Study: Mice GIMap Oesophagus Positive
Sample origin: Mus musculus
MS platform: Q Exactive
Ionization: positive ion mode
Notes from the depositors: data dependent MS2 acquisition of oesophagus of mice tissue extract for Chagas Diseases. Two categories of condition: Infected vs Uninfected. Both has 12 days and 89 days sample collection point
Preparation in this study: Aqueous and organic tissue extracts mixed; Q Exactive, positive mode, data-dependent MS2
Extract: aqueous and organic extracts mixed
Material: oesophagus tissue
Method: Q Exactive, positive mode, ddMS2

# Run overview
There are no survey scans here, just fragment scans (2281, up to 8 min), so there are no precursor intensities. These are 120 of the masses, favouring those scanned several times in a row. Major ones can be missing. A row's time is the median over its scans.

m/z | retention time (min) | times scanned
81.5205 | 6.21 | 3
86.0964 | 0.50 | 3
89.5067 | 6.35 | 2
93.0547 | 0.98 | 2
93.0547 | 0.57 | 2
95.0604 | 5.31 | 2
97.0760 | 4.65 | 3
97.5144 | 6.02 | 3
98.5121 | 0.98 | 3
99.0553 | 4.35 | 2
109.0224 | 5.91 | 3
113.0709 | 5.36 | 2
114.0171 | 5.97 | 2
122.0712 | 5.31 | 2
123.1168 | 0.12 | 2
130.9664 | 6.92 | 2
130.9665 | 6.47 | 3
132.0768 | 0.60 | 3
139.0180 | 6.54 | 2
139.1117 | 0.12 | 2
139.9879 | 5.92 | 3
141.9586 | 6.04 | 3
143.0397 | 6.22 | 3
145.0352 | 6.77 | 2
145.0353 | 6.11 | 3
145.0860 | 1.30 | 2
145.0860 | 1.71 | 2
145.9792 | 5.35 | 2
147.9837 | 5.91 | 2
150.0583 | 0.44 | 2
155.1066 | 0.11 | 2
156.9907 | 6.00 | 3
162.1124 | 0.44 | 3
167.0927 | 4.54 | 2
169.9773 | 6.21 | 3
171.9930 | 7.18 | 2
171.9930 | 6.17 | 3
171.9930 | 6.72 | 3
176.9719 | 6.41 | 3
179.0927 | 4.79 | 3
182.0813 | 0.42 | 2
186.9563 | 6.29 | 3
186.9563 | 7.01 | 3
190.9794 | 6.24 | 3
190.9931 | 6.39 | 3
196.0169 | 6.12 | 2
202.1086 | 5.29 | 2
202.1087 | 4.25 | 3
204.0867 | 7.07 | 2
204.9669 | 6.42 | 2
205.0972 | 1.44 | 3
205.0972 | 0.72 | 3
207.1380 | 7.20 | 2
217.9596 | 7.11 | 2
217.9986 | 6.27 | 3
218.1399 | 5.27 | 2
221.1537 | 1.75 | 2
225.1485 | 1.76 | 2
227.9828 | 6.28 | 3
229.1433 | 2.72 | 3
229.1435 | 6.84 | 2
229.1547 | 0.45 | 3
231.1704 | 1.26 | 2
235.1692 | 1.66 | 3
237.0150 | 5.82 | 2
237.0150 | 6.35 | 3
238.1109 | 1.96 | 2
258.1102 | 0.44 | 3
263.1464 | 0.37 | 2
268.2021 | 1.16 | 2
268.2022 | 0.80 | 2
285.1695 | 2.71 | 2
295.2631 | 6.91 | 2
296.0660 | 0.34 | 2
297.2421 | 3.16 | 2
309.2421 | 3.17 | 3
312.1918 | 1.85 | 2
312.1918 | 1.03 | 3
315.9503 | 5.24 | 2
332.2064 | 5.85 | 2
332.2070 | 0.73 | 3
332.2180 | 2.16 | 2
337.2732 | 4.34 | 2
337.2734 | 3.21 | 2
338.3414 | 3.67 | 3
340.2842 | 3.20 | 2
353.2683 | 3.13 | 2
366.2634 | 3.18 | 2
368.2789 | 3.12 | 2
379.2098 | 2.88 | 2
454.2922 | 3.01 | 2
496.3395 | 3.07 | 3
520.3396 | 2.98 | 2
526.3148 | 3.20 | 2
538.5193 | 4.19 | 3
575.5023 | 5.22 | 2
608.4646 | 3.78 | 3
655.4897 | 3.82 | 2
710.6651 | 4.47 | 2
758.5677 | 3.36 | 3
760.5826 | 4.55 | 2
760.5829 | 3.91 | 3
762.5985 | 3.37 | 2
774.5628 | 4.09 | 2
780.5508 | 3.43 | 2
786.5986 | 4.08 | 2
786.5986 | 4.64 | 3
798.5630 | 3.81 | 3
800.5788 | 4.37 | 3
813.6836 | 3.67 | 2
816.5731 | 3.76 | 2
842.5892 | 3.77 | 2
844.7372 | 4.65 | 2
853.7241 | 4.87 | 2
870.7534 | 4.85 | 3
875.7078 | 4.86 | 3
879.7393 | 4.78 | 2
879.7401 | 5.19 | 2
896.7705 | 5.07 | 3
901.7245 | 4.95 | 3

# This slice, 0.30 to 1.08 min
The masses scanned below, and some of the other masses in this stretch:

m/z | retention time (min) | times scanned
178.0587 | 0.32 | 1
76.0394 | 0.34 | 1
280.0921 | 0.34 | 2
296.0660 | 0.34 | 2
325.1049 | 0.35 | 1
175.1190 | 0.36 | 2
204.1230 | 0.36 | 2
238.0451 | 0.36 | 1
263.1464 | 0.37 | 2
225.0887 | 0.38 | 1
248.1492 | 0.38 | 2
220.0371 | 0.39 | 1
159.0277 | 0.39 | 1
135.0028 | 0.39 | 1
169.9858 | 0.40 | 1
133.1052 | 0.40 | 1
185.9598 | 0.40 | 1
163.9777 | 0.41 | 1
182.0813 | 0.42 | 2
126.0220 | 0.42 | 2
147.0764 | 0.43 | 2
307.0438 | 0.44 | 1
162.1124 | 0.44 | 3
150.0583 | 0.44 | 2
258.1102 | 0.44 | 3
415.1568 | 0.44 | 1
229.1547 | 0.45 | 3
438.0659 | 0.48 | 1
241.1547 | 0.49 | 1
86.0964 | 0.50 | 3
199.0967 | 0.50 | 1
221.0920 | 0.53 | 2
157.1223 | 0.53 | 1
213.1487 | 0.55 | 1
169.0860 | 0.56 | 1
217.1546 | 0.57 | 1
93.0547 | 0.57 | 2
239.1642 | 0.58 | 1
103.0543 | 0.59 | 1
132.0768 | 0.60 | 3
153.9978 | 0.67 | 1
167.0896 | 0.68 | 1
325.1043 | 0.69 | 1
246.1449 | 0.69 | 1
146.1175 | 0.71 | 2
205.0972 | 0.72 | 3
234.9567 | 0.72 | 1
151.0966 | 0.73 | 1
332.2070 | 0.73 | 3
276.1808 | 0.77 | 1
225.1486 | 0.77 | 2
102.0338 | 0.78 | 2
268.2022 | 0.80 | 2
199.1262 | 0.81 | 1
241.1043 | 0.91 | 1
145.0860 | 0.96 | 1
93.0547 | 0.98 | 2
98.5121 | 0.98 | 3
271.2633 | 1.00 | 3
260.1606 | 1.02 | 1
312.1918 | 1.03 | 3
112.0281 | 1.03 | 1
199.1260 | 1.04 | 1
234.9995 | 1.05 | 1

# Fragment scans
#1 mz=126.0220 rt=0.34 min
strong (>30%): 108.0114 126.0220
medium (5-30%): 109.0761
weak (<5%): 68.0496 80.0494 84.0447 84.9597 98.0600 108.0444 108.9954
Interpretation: Best structure, with high confidence: Taurine, NCCS(=O)(=O)O (C2H7NO3S, [M+H]+).
Peak formulas, by exact mass: 108.0114 C2H6NO2S+ | 108.9954 C2H5O3S+ | 126.0220 C2H8NO3S+ precursor
Candidates for C2H7NO3S [M+H]+, with the chance of each: 97% Taurine, NCCS(=O)(=O)O | 3% none of these

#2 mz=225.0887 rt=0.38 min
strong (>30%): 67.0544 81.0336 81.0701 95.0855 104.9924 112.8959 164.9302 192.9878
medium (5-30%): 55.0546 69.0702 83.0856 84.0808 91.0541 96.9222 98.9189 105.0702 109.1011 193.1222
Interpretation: By mass alone: 105.0702 C8H9+, 95.0855 C7H11+, 91.0541 C7H7+, 84.0808 C5H10N+, 83.0856 C6H11+, 81.0701 C6H9+, 81.0336 C5H5O+, 69.0702 C5H9+, 67.0544 C5H7+, 55.0546 C4H7+.

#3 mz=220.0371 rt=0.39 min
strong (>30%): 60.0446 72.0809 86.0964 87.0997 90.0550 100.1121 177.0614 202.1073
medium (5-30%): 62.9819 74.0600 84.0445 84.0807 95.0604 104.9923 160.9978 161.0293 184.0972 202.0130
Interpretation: Best ion formula, uncertain: C9H11KNO3+. A better scan would help confirm this. Some main peaks are unassigned, so the spectrum may be mixed.

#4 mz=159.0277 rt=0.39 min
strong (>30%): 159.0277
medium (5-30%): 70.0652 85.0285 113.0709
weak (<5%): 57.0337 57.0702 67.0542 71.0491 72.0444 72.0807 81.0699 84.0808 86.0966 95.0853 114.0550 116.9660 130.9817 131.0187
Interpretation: Neutral losses: C2H2O3 to 85.0285. By mass alone: 85.0285 C4H5O2+, 71.0491 C4H7O+, 57.0337 C3H5O+.

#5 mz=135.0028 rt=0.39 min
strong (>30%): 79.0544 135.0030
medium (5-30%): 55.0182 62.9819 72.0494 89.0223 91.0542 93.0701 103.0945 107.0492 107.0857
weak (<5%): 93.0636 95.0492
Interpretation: Not annotated.

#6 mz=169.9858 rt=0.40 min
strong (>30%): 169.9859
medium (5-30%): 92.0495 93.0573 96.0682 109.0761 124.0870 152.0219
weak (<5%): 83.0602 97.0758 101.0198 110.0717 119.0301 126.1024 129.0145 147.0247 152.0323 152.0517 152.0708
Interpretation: Comes out with scan 1, and the two masses fit one molecule, C2H7NO3S, as [M+H]+ there and [M+2Na-H]+ here. Without that clue: Unassigned.

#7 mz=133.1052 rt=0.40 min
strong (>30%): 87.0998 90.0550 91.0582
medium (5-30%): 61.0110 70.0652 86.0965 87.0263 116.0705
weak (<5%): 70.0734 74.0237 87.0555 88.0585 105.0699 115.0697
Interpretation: Composition C6H14NO2+; not identified further. The selected precursor is its M+1 isotope peak.

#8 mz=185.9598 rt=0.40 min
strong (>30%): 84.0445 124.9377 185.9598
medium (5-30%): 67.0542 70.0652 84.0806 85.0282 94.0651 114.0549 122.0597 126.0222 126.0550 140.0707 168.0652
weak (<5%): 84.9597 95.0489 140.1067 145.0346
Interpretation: No confident match or formula.

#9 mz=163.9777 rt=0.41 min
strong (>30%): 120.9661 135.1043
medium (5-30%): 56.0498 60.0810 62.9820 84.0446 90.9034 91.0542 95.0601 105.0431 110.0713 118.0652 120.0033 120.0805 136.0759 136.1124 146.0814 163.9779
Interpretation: Elutes with scan 1, and the two masses fit one molecule, C2H7NO3S, as [M+H]+ there and [M+K]+ here. So this ion is probably C2H7KNO3S+.

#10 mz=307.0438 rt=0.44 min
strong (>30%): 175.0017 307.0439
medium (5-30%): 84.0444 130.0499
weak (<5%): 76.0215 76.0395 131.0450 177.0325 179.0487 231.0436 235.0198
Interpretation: Ranked ion formulas (unconfirmed): C8H12N4O7P+ 0.67. If right, neutral C8H11N4O7P, [M+H]+. Under C8H12N4O7P+: peaks explained: 130.0499 C5H8NO3+, 84.0444 C4H6NO+. Neutral losses: C5H8O4 to 175.0017.

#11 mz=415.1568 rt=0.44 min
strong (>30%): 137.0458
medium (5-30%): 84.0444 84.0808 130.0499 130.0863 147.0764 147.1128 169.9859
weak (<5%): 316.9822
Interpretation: Ranked ion formulas (unconfirmed): C15H23N6O8+ 0.71. If right, neutral C15H22N6O8, [M+H]+. Under C15H23N6O8+: fragment formulas: 147.1128 C6H15N2O2+, 147.0764 C5H11N2O3+, 137.0458 C5H5N4O+, 130.0863 C6H12NO2+, 130.0499 C5H8NO3+, 84.0808 C5H10N+, 84.0444 C4H6NO+.

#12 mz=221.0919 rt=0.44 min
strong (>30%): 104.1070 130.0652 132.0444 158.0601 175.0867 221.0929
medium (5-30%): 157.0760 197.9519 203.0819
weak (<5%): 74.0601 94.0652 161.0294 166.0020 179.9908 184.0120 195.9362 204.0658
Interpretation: Tentatively Oxindolylalanine, NC(CC1C(=O)Nc2ccccc21)C(=O)O (C11H12N2O3, [M+H]+).
Peak formulas, by exact mass: 130.0652 C9H8N+ | 132.0444 C8H6NO+ | 157.0760 C10H9N2+ | 158.0601 C10H8NO+ | 175.0867 C10H11N2O+ | 203.0819 C11H11N2O2+ | 204.0658 C11H10NO3+ | 221.0929 C11H13N2O3+ precursor
Candidates for C11H12N2O3 [M+H]+, with the chance of each: 62% Oxindolylalanine, NC(CC1C(=O)Nc2ccccc21)C(=O)O | 4% O=C(O)C1CC2c3ccccc3NOC2N1 | 4% 2-(3-amino-2-oxo-3,4-dihydro-1H-quinolin-4-yl)acetic acid, NC1C(=O)Nc2ccccc2C1CC(=O)O | 3% O=C(O)C1CC2(O)c3ccccc3NC2N1 | 27% none of these

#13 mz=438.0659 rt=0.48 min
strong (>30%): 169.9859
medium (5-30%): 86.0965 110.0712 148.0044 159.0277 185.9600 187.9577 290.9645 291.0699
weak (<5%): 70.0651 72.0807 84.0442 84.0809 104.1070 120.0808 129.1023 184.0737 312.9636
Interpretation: By mass alone: 110.0712 C5H8N3+, 86.0965 C5H12N+.

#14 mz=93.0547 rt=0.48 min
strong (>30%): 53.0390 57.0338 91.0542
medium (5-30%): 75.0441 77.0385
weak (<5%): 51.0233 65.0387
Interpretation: Tentatively Glycerol, OCC(O)CO (C3H8O3, [M+H]+). Class: Organooxygen compounds.
Peak formulas, by exact mass: 57.0338 C3H5O+ | 75.0441 C3H7O2+
Candidates for C3H8O3 [M+H]+, with the chance of each: 70% Glycerol, OCC(O)CO | 30% none of these

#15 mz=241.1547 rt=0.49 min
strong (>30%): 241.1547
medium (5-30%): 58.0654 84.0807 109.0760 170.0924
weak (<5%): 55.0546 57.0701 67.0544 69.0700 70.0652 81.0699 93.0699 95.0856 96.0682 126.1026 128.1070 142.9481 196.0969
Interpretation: Best ion formula, uncertain: C12H21N2O3+. A better scan would help confirm this.
Peak formulas, by exact mass: 55.0546 C4H7+ | 57.0701 C4H9+ | 58.0654 C3H8N+ | 67.0544 C5H7+ | 69.0700 C5H9+ | 70.0652 C4H8N+ | 81.0699 C6H9+ | 84.0807 C5H10N+ | 93.0699 C7H9+ | 95.0856 C7H11+ | 109.0760 C6H9N2+ | 128.1070 C7H14NO+ | 196.0969 C10H14NO3+ | 241.1547 C12H21N2O3+ precursor
Candidates for C12H17NO3 [M+NH4]+, with the chance of each: 27% Ethamivan, CCN(CC)C(=O)c1ccc(O)c(OC)c1 | 73% none of these

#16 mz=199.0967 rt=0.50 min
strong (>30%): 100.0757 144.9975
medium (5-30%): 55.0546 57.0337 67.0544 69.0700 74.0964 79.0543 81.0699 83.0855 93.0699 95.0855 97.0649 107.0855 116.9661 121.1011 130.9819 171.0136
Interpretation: Best ion formula, uncertain: C10H15O4+. Some main peaks are unassigned, so the spectrum may be mixed.

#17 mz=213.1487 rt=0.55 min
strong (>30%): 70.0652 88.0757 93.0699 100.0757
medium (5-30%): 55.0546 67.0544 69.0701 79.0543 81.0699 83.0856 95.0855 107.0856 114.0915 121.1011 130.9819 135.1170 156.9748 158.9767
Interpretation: By mass alone: 135.1170 C10H15+, 121.1011 C9H13+, 107.0856 C8H11+, 95.0855 C7H11+, 93.0699 C7H9+, 83.0856 C6H11+, 81.0699 C6H9+, 79.0543 C6H7+, 69.0701 C5H9+, 67.0544 C5H7+, 55.0546 C4H7+.

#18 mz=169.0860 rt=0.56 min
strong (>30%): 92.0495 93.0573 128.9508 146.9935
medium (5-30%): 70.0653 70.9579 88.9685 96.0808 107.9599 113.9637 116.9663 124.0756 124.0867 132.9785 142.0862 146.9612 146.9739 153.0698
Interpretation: By mass alone: 124.0867 C6H10N3+, 124.0756 C7H10NO+, 96.0808 C6H10N+, 92.0495 C6H6N+.

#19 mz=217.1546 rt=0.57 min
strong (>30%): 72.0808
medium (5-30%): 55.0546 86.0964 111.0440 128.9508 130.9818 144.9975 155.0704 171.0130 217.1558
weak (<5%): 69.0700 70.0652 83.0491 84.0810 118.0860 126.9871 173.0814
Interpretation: Ion C10H21N2O3+, likely [M+H]+ of C10H20N2O3; structure open.
Peak formulas, by exact mass: 55.0546 C4H7+ | 72.0808 C4H10N+ | 86.0964 C5H12N+ | 111.0440 C6H7O2+ | 217.1558 C10H21N2O3+ precursor
Candidates for C10H20N2O3 [M+H]+, with the chance of each: 18% Valylvaline, CC(C)C(N)C(=O)NC(C(=O)O)C(C)C | 3% 2-(2-aminopentanoylamino)-3-methylbutanoic acid, CCCC(N)C(=O)NC(C(=O)O)C(C)C | 79% none of these

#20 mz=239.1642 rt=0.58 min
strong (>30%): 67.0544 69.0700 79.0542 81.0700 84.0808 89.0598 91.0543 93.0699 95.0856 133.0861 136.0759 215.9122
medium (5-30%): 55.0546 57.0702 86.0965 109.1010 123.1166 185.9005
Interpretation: By mass alone: 133.0861 C6H13O3+, 123.1166 C9H15+, 109.1010 C8H13+, 95.0856 C7H11+, 93.0699 C7H9+, 91.0543 C7H7+, 89.0598 C4H9O2+, 86.0965 C5H12N+, 81.0700 C6H9+, 79.0542 C6H7+, 69.0700 C5H9+, 67.0544 C5H7+, 57.0702 C4H9+, 55.0546 C4H7+.

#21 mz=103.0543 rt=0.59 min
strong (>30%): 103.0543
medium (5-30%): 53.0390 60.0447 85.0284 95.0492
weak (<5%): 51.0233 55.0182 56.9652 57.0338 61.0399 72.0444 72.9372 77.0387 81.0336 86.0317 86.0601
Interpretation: Composition C8H7+; not identified further.

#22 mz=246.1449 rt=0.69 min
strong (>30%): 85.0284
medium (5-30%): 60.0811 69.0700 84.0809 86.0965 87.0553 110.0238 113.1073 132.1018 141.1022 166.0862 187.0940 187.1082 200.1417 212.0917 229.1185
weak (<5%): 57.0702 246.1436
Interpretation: Ion C10H20N3O4+, likely [M+H]+ of C10H19N3O4; structure open. A better scan would help confirm this.
Peak formulas, by exact mass: 57.0702 C4H9+ | 60.0811 C3H10N+ | 69.0700 C5H9+ | 84.0809 C5H10N+ | 85.0284 C4H5O2+ | 86.0965 C5H12N+ | 87.0553 C3H7N2O+ | 110.0238 C5H4NO2+ | 113.1073 C6H13N2+ | 132.1018 C6H14NO2+ | 141.1022 C7H13N2O+ | 166.0862 C9H12NO2+ | 187.1082 C8H15N2O3+ | 229.1185 C10H17N2O4+ | 246.1436 C10H20N3O4+ precursor

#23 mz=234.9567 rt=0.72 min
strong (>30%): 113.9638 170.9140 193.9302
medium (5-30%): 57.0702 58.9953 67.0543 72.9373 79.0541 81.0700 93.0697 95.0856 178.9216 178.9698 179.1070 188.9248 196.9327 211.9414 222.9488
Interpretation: Likely inorganic or metal-containing ion. A better scan would help confirm this.

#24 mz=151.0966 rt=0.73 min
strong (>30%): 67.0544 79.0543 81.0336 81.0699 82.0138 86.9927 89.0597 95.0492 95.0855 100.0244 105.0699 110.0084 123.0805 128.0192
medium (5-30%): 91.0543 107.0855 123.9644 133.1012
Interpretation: Composition C6H15O4+; not identified further. Some main peaks are unassigned, so the spectrum may be mixed.

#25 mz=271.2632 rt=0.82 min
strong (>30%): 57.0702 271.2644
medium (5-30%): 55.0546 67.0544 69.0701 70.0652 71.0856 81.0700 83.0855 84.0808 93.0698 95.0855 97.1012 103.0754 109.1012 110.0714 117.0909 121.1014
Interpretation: By mass alone: 117.0909 C6H13O2+, 103.0754 C5H11O2+, 97.1012 C7H13+, 83.0855 C6H11+, 71.0856 C5H11+, 70.0652 C4H8N+, 69.0701 C5H9+, 67.0544 C5H7+, 57.0702 C4H9+, 55.0546 C4H7+.

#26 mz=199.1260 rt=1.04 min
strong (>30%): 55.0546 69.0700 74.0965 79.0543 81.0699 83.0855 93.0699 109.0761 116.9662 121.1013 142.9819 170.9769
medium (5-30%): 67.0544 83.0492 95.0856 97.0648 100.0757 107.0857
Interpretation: Ranked ion formulas (unconfirmed): C10H19N2S+ 0.37. By mass alone: 121.1013 C9H13+, 109.0761 C6H9N2+, 107.0857 C8H11+, 95.0856 C7H11+, 93.0699 C7H9+, 83.0855 C6H11+, 81.0699 C6H9+, 79.0543 C6H7+, 74.0965 C4H12N+, 69.0700 C5H9+, 67.0544 C5H7+, 55.0546 C4H7+.

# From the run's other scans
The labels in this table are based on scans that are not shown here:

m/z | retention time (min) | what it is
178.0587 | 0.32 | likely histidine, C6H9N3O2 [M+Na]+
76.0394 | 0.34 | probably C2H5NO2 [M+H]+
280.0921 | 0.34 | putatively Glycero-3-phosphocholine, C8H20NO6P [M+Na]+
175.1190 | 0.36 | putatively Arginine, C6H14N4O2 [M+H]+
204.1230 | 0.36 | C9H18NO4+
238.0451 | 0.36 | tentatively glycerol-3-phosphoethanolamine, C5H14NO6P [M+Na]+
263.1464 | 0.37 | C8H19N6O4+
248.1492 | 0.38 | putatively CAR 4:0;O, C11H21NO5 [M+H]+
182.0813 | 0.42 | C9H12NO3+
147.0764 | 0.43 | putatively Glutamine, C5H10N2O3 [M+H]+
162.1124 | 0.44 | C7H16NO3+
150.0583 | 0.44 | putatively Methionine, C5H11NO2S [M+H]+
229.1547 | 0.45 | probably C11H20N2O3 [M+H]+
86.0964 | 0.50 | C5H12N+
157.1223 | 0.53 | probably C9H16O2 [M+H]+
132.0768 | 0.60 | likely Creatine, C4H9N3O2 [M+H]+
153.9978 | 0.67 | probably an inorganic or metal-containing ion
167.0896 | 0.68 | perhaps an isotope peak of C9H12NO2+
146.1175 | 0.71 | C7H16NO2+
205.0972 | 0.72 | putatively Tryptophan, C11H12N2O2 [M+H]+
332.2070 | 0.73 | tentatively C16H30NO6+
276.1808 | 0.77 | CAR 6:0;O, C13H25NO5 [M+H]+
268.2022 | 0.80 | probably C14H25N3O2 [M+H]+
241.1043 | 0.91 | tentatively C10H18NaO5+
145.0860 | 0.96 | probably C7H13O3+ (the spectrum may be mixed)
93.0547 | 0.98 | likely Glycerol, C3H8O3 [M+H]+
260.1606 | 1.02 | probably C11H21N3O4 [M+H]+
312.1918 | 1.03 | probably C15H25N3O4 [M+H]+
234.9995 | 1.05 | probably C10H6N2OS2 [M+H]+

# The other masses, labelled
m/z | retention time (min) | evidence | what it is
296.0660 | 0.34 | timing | probably [M+K]+ of the molecule that gives 280.0921 (putatively Glycero-3-phosphocholine)
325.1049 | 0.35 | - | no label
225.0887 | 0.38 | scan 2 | no label
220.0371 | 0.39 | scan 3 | tentatively C9H11KNO3+ (the spectrum may be mixed)
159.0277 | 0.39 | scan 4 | no label
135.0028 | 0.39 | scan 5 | no label
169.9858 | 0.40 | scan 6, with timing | probably [M+2Na-H]+ of the molecule that gives 126.0220 (Taurine)
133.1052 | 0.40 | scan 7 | perhaps an isotope peak of C6H14NO2+
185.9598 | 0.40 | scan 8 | no label
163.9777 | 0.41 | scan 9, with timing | probably [M+K]+ of the molecule that gives 126.0220 (Taurine)
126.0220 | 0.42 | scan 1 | Taurine, C2H7NO3S [M+H]+
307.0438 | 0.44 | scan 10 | no label
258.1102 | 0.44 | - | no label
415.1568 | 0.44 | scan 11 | no label
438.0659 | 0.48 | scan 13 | no label
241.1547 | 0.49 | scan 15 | tentatively C12H21N2O3+
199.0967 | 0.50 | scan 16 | tentatively C10H15O4+ (the spectrum may be mixed)
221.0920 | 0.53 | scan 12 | tentatively Oxindolylalanine, C11H12N2O3 [M+H]+
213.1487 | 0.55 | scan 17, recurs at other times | no label (perhaps background, or a peak's tail)
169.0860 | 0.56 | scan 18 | no label
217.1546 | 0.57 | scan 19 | probably C10H20N2O3 [M+H]+
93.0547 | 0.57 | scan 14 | tentatively Glycerol, C3H8O3 [M+H]+
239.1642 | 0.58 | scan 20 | no label
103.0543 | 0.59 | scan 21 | probably C8H7+
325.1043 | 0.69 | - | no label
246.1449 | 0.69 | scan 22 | probably C10H19N3O4 [M+H]+
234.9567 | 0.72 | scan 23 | probably an inorganic or metal-containing ion
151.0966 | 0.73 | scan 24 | probably C6H15O4+ (the spectrum may be mixed)
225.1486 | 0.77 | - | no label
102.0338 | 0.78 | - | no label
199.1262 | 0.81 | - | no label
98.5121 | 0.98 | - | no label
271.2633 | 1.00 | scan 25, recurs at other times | no label (perhaps background, or a peak's tail)
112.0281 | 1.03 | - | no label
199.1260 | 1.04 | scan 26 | no label

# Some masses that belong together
- At 0.34 min, 2 masses probably come from one molecule, putatively Glycero-3-phosphocholine (C8H20NO6P): 280.0921 [M+Na]+ and 296.0660 [M+K]+.
- At 0.42 min, 3 masses probably come from one molecule, Taurine (C2H7NO3S): 126.0220 [M+H]+, 163.9777 [M+K]+ and 169.9858 [M+2Na-H]+.